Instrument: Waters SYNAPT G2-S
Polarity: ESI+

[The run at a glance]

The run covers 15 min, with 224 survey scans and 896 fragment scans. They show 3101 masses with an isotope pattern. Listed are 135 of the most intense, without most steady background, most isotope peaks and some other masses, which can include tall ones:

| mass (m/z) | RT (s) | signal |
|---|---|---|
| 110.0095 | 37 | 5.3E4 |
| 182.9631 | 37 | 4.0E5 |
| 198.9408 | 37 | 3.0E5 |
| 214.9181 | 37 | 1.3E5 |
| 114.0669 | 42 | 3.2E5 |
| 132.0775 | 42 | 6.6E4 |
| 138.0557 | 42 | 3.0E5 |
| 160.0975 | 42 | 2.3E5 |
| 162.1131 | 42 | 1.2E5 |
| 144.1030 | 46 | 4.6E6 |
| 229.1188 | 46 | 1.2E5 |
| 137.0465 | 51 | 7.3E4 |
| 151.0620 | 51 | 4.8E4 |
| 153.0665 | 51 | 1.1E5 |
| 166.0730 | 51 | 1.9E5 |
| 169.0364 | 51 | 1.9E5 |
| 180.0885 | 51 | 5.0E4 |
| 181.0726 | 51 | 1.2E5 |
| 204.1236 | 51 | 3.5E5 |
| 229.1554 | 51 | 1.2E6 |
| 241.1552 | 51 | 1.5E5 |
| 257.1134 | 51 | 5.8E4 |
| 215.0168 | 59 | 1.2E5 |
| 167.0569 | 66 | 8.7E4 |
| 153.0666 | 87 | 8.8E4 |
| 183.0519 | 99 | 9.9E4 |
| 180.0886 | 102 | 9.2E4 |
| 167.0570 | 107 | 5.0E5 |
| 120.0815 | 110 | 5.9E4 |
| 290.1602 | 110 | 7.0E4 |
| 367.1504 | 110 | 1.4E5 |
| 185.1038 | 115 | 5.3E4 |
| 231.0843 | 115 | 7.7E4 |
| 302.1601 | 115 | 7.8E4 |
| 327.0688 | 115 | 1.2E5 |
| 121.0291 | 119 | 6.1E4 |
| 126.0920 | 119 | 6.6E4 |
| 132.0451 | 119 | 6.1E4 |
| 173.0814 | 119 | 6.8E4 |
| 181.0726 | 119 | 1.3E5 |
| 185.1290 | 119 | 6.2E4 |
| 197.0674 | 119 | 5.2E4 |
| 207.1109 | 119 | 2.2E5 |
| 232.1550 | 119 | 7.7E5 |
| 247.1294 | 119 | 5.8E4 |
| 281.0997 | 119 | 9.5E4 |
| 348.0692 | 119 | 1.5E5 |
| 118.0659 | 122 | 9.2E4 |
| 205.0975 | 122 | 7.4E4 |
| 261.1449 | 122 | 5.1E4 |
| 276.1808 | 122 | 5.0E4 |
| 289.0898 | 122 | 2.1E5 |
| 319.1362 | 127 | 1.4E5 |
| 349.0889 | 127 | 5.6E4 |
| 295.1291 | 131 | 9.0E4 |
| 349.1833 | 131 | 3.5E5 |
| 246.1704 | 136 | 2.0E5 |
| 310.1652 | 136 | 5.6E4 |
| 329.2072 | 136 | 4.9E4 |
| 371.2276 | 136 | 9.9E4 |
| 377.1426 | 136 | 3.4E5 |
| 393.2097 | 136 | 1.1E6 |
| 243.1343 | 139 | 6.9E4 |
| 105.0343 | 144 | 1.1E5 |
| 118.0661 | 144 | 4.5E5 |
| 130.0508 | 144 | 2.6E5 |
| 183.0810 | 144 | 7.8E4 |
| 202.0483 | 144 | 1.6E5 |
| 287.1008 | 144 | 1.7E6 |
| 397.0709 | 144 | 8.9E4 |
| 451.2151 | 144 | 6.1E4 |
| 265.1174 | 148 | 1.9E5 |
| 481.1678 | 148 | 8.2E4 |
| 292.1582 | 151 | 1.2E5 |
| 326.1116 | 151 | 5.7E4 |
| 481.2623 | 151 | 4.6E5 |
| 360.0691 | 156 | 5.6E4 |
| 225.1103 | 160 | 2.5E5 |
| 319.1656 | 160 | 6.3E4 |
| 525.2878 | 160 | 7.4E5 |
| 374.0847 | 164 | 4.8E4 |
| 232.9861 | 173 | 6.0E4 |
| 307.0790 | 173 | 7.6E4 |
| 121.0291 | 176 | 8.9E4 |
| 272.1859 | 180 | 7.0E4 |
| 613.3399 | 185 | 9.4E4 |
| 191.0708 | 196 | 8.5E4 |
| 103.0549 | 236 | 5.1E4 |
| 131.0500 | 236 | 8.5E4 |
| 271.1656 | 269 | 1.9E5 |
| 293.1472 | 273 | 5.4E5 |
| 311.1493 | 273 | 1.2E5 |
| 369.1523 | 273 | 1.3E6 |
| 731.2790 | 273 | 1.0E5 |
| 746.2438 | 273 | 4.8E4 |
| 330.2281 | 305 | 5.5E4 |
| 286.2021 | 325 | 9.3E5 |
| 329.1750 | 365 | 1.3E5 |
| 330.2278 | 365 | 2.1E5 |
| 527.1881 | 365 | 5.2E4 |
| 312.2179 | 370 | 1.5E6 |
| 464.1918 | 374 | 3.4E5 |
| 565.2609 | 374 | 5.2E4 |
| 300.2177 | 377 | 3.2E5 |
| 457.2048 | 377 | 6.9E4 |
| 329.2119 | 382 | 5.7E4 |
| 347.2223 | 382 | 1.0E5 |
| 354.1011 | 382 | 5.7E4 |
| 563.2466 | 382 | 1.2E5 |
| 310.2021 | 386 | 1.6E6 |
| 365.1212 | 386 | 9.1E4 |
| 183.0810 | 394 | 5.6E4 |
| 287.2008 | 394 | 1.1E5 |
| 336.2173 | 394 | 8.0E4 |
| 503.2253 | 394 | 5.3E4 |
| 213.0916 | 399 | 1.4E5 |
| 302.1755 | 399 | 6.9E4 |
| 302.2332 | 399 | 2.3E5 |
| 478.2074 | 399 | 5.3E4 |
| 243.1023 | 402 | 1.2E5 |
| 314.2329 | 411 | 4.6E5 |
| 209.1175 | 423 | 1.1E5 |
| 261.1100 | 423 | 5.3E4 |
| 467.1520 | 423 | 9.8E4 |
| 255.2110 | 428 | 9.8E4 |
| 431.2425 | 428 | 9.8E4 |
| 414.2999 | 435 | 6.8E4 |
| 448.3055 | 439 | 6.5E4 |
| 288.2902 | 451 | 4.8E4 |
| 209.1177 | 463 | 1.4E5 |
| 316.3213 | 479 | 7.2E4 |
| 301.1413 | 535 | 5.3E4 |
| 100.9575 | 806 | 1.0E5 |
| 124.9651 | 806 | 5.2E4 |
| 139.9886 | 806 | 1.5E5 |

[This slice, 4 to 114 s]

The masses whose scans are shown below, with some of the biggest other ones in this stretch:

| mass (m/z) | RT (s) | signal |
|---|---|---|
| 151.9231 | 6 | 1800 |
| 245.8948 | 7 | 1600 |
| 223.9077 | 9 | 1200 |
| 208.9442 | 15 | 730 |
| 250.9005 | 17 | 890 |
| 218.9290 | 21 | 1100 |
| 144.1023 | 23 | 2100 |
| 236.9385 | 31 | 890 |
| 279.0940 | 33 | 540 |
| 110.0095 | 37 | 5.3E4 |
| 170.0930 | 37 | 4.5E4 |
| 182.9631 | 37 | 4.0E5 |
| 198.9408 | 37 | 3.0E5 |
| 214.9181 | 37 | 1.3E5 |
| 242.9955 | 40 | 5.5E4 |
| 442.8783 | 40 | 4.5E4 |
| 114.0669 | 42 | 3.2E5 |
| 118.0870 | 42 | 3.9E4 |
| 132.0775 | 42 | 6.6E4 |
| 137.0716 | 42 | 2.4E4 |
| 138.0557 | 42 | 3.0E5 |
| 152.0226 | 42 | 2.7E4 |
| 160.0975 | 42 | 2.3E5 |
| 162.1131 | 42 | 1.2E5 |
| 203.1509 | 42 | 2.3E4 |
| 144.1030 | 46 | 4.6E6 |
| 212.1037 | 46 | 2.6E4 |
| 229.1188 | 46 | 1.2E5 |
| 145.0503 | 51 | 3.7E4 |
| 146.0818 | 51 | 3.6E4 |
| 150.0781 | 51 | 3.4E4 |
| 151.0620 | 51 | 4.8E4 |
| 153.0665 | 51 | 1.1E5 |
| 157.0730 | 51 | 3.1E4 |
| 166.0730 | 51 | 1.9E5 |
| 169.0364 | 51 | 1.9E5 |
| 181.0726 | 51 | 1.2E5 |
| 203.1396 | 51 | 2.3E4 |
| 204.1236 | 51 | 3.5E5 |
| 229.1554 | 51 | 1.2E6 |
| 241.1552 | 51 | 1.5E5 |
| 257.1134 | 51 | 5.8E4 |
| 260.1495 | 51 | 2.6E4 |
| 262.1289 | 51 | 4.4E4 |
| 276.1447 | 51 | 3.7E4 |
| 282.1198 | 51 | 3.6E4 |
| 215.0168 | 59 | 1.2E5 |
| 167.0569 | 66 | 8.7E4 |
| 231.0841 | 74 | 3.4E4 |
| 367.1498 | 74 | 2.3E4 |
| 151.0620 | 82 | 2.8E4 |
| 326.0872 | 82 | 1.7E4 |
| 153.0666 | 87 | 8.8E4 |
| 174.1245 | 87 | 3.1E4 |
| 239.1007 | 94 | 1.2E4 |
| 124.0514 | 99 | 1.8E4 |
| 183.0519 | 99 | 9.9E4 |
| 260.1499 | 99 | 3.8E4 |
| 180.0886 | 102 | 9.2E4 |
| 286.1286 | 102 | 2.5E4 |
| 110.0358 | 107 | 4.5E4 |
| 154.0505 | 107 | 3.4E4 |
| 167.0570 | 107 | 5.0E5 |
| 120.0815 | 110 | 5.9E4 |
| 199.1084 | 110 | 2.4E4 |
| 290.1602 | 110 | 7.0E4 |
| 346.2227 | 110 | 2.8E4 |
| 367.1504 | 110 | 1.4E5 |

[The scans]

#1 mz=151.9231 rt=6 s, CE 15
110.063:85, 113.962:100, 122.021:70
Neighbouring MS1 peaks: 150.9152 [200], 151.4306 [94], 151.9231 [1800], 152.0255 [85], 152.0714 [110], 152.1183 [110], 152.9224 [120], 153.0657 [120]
Reads as inorganic or metal-containing ion. This scan alone may not settle the call. Confidence 0.78.

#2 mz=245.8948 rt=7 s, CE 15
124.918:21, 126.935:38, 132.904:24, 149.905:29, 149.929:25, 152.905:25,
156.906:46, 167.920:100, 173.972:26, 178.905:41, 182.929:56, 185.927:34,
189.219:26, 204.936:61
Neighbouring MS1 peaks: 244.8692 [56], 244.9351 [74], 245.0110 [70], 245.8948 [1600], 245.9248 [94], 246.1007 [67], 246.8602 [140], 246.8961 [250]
Reads as inorganic or metal-containing ion. This scan alone may not settle the call. Confidence 0.78.

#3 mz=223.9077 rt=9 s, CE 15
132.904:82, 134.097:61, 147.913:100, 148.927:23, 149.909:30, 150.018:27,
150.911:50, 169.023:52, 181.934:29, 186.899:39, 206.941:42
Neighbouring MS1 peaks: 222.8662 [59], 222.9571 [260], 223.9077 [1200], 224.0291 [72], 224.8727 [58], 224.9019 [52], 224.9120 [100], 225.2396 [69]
Reads as inorganic or metal-containing ion. This scan alone may not settle the call. Confidence 0.78.

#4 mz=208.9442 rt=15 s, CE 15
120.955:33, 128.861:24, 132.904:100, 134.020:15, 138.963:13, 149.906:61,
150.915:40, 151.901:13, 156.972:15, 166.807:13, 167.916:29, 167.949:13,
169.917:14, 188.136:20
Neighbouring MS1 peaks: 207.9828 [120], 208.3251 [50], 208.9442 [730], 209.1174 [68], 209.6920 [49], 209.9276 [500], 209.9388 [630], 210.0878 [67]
Reads as inorganic or metal-containing ion. This scan alone may not settle the call. Confidence 0.78.

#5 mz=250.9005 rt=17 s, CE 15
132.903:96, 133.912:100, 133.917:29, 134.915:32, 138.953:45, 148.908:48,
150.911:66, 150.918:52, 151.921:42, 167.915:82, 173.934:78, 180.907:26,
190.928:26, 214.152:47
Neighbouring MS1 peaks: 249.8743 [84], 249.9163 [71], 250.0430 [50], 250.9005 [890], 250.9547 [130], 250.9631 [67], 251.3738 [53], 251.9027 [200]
Reads as inorganic or metal-containing ion. This scan alone may not settle the call. Confidence 0.78.

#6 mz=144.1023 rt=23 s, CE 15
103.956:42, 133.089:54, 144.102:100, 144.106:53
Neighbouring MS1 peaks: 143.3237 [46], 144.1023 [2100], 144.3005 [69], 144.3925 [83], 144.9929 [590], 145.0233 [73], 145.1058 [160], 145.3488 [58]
Composition C7H14NO2+; not identified further. This scan alone may not settle the call.

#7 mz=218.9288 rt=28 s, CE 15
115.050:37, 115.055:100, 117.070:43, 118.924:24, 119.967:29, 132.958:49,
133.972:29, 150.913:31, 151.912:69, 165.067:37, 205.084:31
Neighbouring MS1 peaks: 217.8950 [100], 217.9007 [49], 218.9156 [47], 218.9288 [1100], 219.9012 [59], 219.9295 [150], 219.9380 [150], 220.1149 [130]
Unknown.

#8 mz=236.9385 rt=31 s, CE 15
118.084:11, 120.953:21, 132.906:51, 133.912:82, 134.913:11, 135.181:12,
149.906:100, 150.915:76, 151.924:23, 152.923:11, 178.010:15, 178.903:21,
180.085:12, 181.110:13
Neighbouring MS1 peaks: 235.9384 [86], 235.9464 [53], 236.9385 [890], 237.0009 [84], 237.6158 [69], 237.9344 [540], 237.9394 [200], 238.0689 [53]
Reads as inorganic or metal-containing ion. This scan alone may not settle the call. Confidence 0.78.

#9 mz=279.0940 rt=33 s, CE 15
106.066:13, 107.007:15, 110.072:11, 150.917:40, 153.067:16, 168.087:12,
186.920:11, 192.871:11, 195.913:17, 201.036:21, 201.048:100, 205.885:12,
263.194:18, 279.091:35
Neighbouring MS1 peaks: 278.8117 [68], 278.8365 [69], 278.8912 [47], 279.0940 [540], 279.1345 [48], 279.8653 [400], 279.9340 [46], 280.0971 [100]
[M+H]+ of C18H15OP, probably Triphenylphosphine oxide, O=P(c1ccccc1)(c1ccccc1)c1ccccc1. Much of the strong signal is not assigned to this ion. The spectrum may be mixed.

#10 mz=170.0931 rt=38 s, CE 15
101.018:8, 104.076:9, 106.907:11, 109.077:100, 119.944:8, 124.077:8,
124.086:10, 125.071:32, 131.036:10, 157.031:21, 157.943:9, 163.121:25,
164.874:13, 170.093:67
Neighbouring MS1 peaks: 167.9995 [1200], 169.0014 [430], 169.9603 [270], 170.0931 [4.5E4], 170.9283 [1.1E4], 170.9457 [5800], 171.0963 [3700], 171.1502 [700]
Ion C7H12N3O2+, likely [M+H]+ of C7H11N3O2; structure open. Confidence 0.73.
Possible structures for C7H11N3O2 [M+H]+ (probability): Ipronidazole, CC(C)c1ncc([N+](=O)[O-])n1C: 0.34 | 4-[(2R)-2-aminopropyl]imidazole-1-carboxylic acid, CC(N)Cc1cn(C(=O)O)cn1: 0.06 | 1-Methyl-L-histidine, Cn1cnc(CC(N)C(=O)O)c1: 0.03 | not listed: 0.57
Fragment ions: 170.093 C7H12N3O2+ (precursor) | 125.071 C6H9N2O+ (loss of CH3NO) | 124.086 C6H10N3+ (loss of CH2O2) | 109.077 C6H9N2+ (loss of CH3NO2)

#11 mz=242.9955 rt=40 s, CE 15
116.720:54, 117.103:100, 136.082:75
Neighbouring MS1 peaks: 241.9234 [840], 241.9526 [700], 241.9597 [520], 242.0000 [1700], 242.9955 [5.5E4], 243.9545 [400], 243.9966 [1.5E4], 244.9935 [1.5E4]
Reads as inorganic or metal-containing ion. This scan alone may not settle the call. Confidence 0.78.

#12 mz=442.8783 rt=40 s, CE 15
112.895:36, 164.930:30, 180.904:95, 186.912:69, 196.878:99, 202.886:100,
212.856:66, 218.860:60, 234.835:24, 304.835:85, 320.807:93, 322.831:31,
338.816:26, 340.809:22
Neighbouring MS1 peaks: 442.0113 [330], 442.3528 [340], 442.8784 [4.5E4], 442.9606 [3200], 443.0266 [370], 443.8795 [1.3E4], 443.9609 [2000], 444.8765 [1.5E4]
Reads as inorganic or metal-containing ion. This scan alone may not settle the call. Confidence 0.78.

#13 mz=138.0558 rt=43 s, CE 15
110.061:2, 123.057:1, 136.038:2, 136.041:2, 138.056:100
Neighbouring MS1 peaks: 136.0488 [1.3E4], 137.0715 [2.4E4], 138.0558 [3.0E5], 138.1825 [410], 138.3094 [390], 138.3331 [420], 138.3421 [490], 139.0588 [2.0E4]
Composition C7H8NO2+; not identified further.

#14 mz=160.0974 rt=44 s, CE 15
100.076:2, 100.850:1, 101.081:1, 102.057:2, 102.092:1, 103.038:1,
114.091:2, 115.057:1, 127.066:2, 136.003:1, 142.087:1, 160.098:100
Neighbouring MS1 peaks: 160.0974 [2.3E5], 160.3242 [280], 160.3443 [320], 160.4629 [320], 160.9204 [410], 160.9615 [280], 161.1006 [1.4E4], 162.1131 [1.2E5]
Composition C7H14NO3+; not identified further. This scan alone may not settle the call.

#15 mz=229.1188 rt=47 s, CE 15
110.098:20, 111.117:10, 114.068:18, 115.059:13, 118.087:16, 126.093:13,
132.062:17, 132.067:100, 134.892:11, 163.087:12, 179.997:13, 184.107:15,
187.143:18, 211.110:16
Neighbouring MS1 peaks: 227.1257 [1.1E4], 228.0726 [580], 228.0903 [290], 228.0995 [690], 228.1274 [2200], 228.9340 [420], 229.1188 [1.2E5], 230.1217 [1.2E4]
Ion C10H17N2O4+, likely [M+H]+ of C10H16N2O4; structure open. This scan alone may not settle the call. Confidence 0.79.
Fragment ions: 163.087 C9H11N2O+ | 132.067 C5H10NO3+ (loss of C5H7NO) | 118.087 C5H12NO2+ | 111.117 C8H15+

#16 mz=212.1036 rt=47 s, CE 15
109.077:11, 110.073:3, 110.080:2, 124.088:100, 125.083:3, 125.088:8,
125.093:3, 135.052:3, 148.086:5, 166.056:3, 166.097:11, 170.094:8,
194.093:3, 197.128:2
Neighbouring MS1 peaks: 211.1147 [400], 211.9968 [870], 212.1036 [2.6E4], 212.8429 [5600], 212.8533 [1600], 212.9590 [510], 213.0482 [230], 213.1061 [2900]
Ion C9H14N3O3+, likely [M+H]+ of C9H13N3O3; structure open. Confidence 0.97. Class: Carboxylic acids and derivatives.
Possible structures for C9H13N3O3 [M+H]+ (probability): N-Acetyl-1-methyl-histidine, CC(=O)NC(Cc1cn(C)cn1)C(=O)O: 0.31 | not listed: 0.69
Fragment ions: 166.097 C8H12N3O+ (loss of CH2O2) | 148.086 C8H10N3+ (loss of CH2O2 + H2O) | 109.077 C6H9N2+

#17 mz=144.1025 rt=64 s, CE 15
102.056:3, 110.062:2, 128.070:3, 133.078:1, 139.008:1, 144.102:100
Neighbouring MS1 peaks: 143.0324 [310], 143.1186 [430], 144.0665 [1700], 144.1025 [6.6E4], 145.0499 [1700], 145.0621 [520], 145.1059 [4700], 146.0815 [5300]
Composition C7H14NO2+; not identified further. Confidence 0.93.
Fragment ions: 144.102 C7H14NO2+ (precursor) | 128.070 C6H10NO2+ (loss of CH4) | 102.056 C4H8NO2+ (loss of C3H6)

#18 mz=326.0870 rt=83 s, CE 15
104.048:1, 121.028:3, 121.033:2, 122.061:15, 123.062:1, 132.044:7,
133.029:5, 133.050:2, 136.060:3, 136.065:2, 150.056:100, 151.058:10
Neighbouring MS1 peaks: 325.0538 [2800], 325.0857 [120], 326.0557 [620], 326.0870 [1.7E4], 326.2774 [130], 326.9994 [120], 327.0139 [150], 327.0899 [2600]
Ion C14H16NO8+, likely [M+H]+ of C14H15NO8; structure open. Confidence 0.93. Class: Organooxygen compounds.
Fragment ions: 150.056 C8H8NO2+ | 133.029 C8H5O2+ | 132.044 C8H6NO+ | 122.061 C7H8NO+

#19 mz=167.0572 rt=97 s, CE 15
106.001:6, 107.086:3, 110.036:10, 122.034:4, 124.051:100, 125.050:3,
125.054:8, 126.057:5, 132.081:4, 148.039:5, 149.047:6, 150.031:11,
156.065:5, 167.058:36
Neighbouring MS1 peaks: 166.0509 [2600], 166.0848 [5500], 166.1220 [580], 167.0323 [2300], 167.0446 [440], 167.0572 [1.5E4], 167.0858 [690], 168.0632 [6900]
Mass differences fit NH3 to 150.031, HNCO to 124.051. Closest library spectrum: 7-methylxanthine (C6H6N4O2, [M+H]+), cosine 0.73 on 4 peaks; too weak to name it.

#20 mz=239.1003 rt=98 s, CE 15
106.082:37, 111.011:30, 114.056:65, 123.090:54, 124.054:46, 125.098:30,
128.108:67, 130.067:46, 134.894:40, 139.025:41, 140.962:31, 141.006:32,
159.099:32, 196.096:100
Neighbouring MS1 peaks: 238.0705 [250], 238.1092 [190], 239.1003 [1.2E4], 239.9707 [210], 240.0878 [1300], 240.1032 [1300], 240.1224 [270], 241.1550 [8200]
Mass differences fit HNCO to 196.096. Low-mass fragments fit 128.108 C7H14NO+, 114.056 C5H8NO2+.

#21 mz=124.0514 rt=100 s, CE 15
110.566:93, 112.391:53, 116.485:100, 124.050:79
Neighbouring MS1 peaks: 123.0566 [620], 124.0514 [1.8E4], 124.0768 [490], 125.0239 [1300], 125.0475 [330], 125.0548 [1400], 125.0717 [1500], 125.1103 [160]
Best ion formula, uncertain: C5H6N3O+. Possibly formed in the source. Much of the strong signal is not assigned to this ion.

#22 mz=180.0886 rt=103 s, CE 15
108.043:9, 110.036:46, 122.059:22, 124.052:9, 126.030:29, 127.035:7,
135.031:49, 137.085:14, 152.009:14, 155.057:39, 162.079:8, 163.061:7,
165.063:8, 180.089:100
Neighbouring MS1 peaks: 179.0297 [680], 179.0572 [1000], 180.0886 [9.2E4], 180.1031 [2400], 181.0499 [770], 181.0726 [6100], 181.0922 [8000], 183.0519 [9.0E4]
Ion C7H10N5O+, likely [M+H]+ of C7H9N5O; structure open. Confidence 0.76.
Possible structures for C7H9N5O [M+H]+ (probability): CN(C)c1nc2nc[nH]c2c(=O)[nH]1: 0.18 | not listed: 0.82
Fragment ions: 180.089 C7H10N5O+ (precursor) | 163.061 C7H7N4O+ (loss of NH3) | 162.079 C7H8N5+ (loss of H2O) | 135.031 C5H3N4O+ (loss of C2H7N) | 124.052 C5H6N3O+ (loss of C2H4N2) | 110.036 C4H4N3O+ (loss of C3H6N2)

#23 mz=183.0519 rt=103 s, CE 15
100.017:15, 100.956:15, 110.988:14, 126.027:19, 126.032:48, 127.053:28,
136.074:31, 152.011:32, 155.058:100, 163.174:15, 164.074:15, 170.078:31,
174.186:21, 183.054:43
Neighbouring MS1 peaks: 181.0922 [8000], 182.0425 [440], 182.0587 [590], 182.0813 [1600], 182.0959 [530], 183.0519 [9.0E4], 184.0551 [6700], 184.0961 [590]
Tentatively 1-methyluric acid, Cn1c(=O)[nH]c2[nH]c(=O)[nH]c2c1=O (C6H6N4O3, [M+H]+). Much of the strong signal is not assigned to this ion.

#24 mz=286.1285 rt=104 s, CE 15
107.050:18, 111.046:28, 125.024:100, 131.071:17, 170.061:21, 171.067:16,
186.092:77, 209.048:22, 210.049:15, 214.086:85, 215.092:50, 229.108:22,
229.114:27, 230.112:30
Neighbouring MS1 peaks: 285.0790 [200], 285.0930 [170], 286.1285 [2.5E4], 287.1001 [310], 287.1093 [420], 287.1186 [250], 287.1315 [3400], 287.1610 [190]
Ion C13H20NO6+, likely [M+H]+ of C13H19NO6; structure open. This scan alone may not settle the call. Confidence 0.75.
Possible structures for C13H19NO6 [M+H]+ (probability): 5-hydroxymethyl-2-furoylcarnitine, C[N+](C)(C)CC(CC(=O)[O-])OC(=O)c1ccc(CO)o1: 0.37 | not listed: 0.63
Fragment ions: 229.108 C11H17O5+ (loss of C2H3NO) | 215.092 C10H15O5+ (loss of C3H5NO) | 214.086 C13H12NO2+ | 186.092 C12H12NO+ | 170.061 C11H8NO+ | 131.071 C6H11O3+ | 125.024 C6H5O3+ | 111.046 C6H7O2+ | 107.050 C7H7O+

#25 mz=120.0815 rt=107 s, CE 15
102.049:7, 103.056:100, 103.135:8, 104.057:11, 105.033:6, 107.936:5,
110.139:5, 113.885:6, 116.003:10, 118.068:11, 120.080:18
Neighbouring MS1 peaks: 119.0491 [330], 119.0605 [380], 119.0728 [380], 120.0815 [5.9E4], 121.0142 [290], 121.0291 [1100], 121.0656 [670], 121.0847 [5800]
Best ion formula, uncertain: C8H10N+. This scan alone may not settle the call. Confidence 0.90.
Fragment ions: 120.080 C8H10N+ (precursor) | 103.056 C8H7+ (loss of NH3)

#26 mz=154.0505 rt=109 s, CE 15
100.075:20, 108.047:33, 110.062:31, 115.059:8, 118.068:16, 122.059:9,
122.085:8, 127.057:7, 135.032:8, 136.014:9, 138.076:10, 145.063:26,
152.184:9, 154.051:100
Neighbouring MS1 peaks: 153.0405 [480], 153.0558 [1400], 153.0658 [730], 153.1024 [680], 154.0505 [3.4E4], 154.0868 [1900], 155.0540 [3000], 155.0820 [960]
Composition C7H8NO3+; not identified further. This scan alone may not settle the call.

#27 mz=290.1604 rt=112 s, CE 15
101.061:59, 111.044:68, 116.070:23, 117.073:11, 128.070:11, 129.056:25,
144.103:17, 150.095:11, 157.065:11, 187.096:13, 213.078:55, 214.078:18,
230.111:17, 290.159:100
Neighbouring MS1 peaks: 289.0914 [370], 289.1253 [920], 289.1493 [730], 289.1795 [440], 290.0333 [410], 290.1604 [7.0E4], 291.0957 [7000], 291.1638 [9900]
Best ion formula, uncertain: C13H24NO6+. This scan alone may not settle the call. Confidence 0.79.
Fragment ions: 290.159 C13H24NO6+ (precursor) | 187.096 C9H15O4+ | 157.065 C11H9O+ | 144.103 C7H14NO2+ | 129.056 C6H9O3+ | 128.070 C6H10NO2+ | 116.070 C5H10NO2+ | 111.044 C6H7O2+ | 101.061 C5H9O2+

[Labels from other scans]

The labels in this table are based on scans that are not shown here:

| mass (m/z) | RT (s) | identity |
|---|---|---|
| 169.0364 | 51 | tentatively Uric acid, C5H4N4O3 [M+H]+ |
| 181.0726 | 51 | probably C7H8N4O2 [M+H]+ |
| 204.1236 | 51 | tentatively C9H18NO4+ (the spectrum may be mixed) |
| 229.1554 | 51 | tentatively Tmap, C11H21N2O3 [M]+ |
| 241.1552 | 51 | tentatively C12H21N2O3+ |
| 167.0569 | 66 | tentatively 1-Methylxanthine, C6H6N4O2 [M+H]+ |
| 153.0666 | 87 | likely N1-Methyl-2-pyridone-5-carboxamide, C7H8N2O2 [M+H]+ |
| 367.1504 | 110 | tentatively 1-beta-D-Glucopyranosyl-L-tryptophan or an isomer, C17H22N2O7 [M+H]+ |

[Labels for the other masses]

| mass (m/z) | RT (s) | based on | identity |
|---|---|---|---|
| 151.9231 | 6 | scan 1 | probably an inorganic or metal-containing ion |
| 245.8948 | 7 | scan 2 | probably an inorganic or metal-containing ion |
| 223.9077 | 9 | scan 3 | probably an inorganic or metal-containing ion |
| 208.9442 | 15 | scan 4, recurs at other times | probably an inorganic or metal-containing ion (perhaps background, or a peak's tail) |
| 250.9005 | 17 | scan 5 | probably an inorganic or metal-containing ion |
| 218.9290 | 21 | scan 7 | unknown |
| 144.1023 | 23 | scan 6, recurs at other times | probably C7H14NO2+ (perhaps background, or a peak's tail) |
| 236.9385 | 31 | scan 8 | probably an inorganic or metal-containing ion |
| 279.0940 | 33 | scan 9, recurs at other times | likely Triphenylphosphine oxide, C18H15OP [M+H]+ (the spectrum may be mixed), usually a lab contaminant (perhaps background, or a peak's tail) |
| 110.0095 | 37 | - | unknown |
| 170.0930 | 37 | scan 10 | probably C7H11N3O2 [M+H]+ |
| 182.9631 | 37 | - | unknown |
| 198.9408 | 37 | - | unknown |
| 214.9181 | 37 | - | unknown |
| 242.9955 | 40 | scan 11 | probably an inorganic or metal-containing ion |
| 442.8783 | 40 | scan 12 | probably an inorganic or metal-containing ion |
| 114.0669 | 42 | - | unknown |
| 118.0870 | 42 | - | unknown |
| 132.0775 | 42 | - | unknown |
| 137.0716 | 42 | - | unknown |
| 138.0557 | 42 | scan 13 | probably C7H8NO2+ |
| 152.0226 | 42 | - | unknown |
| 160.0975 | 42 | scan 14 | probably C7H14NO3+ |
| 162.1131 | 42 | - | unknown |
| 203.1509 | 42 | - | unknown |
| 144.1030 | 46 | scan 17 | C7H14NO2+ |
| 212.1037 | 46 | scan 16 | probably C9H13N3O3 [M+H]+ |
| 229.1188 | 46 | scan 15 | probably C10H16N2O4 [M+H]+ |
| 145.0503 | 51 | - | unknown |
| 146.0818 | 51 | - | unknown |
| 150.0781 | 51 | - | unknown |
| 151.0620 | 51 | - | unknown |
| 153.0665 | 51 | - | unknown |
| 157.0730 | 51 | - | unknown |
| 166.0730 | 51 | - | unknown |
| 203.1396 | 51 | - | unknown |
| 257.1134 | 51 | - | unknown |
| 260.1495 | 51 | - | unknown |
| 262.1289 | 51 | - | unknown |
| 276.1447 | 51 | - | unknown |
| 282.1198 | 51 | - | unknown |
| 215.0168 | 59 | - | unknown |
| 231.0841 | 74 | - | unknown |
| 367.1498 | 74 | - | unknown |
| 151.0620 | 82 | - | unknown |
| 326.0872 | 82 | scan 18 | probably C14H15NO8 [M+H]+ |
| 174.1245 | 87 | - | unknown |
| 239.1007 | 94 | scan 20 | unknown |
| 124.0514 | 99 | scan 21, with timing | C5H6N3O+, probably an in-source fragment of the molecule that gives 180.0886 (C7H9N5O) |
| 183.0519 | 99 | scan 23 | tentatively 1-methyluric acid, C6H6N4O3 [M+H]+ (the spectrum may be mixed) |
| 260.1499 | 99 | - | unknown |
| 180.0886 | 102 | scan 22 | probably C7H9N5O [M+H]+ |
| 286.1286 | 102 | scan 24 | probably C13H19NO6 [M+H]+ |
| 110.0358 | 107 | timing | probably an in-source fragment of the molecule that gives 180.0886 (C7H9N5O) |
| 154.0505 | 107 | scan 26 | probably C7H8NO3+ |
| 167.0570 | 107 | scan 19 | unknown |
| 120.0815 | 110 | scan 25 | tentatively C8H10N+ |
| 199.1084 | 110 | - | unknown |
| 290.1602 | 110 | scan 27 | tentatively C13H24NO6+ |
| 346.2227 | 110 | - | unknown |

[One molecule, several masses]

- At 102 s, 3 masses probably come from one molecule, C7H9N5O: 180.0886 [M+H]+, 110.0358 fragment and 124.0514 fragment.